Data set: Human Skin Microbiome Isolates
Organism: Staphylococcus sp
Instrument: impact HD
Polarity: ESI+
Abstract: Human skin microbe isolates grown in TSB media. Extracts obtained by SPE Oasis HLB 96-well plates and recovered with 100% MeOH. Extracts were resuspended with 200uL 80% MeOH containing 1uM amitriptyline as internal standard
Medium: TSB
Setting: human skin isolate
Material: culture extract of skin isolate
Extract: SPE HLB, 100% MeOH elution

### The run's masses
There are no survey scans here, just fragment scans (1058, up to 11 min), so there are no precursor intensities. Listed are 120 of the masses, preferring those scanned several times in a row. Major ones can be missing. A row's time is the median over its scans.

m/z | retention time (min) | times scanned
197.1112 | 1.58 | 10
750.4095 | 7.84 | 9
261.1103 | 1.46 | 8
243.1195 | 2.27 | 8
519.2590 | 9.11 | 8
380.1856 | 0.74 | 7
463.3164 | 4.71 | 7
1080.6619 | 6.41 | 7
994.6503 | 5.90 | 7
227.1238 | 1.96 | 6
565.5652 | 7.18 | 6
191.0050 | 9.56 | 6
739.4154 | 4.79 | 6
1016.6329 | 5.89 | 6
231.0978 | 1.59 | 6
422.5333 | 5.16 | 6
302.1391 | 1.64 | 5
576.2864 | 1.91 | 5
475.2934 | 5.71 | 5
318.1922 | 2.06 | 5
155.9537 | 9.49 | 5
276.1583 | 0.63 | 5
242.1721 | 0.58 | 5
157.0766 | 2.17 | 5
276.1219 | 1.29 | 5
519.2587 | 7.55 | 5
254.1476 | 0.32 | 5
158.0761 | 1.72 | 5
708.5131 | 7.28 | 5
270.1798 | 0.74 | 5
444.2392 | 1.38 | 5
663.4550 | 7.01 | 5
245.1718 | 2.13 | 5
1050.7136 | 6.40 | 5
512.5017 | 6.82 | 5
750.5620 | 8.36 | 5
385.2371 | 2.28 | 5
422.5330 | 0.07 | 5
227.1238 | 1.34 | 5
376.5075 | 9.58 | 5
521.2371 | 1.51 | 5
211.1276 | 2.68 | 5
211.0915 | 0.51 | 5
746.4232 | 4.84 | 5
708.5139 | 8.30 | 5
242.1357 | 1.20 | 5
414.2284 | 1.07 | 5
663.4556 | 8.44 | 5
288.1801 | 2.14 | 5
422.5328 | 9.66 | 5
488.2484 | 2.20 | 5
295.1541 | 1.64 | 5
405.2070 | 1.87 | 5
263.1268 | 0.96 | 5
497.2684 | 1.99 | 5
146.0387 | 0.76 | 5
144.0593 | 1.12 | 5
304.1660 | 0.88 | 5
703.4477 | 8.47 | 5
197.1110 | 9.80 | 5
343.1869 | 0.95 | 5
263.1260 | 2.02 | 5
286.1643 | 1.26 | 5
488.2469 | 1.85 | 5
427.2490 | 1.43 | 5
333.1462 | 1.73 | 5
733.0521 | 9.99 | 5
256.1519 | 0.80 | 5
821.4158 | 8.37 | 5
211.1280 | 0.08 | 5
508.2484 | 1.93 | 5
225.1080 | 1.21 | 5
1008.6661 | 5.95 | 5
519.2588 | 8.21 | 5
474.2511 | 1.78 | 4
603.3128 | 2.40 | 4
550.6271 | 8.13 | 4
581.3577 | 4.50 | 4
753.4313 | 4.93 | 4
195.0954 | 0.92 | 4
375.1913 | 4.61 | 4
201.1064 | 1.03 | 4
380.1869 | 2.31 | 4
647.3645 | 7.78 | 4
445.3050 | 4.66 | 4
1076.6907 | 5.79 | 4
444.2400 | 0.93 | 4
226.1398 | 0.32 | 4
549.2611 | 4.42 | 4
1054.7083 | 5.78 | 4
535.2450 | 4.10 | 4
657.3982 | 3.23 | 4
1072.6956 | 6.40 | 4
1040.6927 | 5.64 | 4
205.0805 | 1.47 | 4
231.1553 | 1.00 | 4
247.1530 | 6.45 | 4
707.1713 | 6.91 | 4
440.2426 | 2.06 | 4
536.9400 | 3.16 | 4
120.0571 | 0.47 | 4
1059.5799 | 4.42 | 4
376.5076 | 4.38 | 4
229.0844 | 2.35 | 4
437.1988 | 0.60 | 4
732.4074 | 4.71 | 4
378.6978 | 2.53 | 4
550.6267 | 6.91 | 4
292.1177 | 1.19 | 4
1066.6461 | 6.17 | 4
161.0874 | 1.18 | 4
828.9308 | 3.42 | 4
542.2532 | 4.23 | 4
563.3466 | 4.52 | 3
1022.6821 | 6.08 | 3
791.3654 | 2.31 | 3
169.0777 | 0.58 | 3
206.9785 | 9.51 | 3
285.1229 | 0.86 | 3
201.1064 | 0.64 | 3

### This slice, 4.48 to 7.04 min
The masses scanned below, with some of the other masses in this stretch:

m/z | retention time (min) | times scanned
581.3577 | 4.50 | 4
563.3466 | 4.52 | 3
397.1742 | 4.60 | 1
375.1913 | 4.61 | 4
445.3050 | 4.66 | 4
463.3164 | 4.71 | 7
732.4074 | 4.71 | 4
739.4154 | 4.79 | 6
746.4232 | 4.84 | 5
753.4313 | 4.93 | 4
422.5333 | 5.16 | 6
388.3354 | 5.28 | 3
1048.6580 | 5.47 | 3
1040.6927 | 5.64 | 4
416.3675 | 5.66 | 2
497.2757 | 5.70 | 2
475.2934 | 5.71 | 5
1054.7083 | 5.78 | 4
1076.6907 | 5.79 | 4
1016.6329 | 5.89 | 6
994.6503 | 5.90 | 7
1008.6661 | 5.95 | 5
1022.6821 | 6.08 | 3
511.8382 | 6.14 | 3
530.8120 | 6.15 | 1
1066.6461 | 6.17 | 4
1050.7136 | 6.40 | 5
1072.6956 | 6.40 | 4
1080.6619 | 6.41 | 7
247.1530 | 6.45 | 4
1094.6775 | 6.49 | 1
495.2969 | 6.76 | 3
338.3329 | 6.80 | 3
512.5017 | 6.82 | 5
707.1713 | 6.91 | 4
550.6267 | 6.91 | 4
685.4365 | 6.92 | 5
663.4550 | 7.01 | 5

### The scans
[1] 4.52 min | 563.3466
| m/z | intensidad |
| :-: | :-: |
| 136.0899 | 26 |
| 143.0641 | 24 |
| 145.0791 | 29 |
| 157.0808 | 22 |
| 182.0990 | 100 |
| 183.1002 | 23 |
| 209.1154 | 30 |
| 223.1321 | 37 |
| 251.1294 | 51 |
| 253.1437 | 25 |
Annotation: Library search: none. No confident formula.

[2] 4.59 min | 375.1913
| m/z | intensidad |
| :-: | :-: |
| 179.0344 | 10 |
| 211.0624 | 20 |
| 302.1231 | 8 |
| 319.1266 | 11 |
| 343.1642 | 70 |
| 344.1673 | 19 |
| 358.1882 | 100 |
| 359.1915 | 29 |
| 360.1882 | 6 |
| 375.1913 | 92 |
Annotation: Tentative composition C20H27N2O5+. Another ion of the same compound would help confirm this.
Annotated peaks:
- 179.0344 C9H7O4+
- 211.0624 C13H9NO2+•
- 343.1642 C19H23N2O4+ (CH4O lost)
- 358.1882 C20H26N2O4+•
- 375.1913 precursor

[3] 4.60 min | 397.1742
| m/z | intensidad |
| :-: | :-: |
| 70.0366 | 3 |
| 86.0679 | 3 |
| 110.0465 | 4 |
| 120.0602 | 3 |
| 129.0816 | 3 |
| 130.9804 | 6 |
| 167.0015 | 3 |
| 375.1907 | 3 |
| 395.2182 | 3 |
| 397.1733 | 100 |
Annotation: Tentative composition C20H26N2NaO5+. A better scan would help confirm this.

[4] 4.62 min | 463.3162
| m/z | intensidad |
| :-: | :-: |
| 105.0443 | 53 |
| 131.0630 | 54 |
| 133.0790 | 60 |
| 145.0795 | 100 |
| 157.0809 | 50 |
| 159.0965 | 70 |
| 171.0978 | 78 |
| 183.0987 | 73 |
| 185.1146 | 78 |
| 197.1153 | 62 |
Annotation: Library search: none. No confident formula. By mass alone: 105.0443 C6H5N2+.

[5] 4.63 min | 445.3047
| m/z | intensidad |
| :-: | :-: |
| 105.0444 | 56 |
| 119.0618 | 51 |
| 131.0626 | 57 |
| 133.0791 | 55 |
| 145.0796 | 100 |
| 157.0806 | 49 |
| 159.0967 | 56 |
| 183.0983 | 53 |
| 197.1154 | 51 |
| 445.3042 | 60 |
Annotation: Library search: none. No confident formula. By mass alone: 105.0444 C6H5N2+.

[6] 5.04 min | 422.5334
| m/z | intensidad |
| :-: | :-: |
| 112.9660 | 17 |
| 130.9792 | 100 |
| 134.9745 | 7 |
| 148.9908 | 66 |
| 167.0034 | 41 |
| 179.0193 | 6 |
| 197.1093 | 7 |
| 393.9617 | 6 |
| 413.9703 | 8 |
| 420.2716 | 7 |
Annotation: Reads as inorganic or metal-containing ion.

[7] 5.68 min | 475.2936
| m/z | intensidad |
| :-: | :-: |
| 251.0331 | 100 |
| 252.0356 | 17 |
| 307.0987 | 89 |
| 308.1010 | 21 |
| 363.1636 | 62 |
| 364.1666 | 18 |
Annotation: Tentative composition C26H35N8O+. Another ion of the same compound would help confirm this. Much of the strong signal is not assigned to this ion.

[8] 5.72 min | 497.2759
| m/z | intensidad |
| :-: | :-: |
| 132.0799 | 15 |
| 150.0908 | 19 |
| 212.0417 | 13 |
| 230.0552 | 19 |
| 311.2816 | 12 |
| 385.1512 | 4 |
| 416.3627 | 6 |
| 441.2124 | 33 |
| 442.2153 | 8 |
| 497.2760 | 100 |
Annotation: Tentative composition C26H34N8NaO+. A better scan would help confirm this.
Annotated peaks:
- 132.0799 C9H10N+
- 150.0908 C9H12NO+
- 212.0417 C7H5N6NaO+•
- 441.2124 C22H26N8NaO+ (C4H8 lost)
- 497.2760 precursor

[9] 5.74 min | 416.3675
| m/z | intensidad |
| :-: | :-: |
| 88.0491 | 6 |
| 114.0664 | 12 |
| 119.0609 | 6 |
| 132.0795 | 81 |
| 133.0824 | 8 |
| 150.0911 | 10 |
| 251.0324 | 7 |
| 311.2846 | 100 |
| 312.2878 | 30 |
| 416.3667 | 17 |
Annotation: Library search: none. No confident formula. By mass alone: 150.0911 C9H12NO+, 119.0609 C7H7N2+, 114.0664 C4H8N3O+.

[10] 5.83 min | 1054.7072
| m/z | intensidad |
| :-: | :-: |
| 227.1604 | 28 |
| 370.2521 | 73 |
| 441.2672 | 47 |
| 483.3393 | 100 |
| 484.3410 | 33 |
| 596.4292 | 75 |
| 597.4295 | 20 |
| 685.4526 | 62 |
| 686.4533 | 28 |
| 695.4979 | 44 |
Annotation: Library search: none. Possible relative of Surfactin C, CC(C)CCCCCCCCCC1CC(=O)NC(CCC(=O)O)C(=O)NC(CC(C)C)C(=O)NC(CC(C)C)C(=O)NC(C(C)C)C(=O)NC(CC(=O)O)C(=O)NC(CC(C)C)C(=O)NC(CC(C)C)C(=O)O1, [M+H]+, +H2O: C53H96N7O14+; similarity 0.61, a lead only. No confident formula.

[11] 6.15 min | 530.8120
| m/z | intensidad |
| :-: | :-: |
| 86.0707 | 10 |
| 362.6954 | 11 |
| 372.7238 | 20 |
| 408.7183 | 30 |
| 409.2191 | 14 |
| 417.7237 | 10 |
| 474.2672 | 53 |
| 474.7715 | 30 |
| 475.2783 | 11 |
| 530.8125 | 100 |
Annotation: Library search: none. No confident formula. By mass alone: 86.0707 C3H8N3+.

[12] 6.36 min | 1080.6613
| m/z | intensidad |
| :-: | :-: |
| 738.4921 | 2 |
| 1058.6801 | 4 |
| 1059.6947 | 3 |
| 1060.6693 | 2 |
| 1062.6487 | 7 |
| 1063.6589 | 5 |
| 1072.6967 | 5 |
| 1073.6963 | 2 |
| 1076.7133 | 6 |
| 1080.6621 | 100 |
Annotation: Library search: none. No confident formula. Neutral losses: H2O to 1062.6487.

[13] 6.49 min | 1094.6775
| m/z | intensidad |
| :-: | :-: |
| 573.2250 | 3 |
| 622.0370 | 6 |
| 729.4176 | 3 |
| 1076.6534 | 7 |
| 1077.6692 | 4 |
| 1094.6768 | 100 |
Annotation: Tentative composition C58H92N7O13+. A better scan would help confirm this.

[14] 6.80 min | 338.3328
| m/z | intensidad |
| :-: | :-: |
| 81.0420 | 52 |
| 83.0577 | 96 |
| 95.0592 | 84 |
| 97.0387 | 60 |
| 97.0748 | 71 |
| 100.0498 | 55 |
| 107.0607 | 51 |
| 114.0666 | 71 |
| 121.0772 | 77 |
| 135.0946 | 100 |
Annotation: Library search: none. No confident formula. By mass alone: 114.0666 C4H8N3O+, 107.0607 C6H7N2+.

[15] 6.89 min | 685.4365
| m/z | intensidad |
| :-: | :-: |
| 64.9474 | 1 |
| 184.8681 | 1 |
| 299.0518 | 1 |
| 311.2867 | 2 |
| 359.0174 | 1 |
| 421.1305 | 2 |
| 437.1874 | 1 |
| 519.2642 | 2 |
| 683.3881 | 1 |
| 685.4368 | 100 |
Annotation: Ion formula C42H63NaO4P+; adduct and structure open. Another ion of the same compound would help confirm this.

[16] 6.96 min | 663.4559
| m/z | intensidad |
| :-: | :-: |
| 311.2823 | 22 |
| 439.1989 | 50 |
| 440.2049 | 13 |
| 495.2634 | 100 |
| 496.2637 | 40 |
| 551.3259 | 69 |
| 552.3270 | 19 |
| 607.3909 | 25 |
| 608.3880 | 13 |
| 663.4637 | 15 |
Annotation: Ion formula C42H64O4P+; adduct and structure open. A better scan would help confirm this.

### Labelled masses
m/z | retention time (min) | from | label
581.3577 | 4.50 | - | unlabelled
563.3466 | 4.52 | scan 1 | unlabelled
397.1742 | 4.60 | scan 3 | tentatively C20H26N2NaO5+
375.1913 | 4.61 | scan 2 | tentatively C20H27N2O5+
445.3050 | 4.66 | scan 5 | unlabelled
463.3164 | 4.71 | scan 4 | unlabelled
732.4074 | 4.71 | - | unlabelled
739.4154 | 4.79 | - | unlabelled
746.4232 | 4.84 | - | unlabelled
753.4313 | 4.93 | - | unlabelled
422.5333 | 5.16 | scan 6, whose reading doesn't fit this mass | unlabelled
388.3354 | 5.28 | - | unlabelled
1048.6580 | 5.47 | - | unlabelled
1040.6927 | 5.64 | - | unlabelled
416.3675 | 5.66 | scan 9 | unlabelled
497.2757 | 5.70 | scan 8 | tentatively C26H34N8NaO+
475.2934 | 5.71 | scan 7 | tentatively C26H35N8O+ (the spectrum may be mixed)
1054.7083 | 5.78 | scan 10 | unlabelled
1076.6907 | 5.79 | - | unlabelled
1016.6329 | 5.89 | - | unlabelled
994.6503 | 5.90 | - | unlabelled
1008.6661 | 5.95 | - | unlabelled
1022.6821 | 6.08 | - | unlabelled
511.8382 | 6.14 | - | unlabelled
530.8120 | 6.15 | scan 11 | unlabelled
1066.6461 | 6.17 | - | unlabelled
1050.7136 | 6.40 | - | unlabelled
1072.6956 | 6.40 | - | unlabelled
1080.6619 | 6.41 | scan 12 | unlabelled
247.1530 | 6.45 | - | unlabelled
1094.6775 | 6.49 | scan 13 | tentatively C58H92N7O13+
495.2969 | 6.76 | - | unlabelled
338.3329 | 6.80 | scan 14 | unlabelled
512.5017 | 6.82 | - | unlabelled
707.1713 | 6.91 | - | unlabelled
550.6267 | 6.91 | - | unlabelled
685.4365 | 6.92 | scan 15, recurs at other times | probably C42H63NaO4P+ (perhaps background, or a peak's tail)
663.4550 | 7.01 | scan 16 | probably C42H64O4P+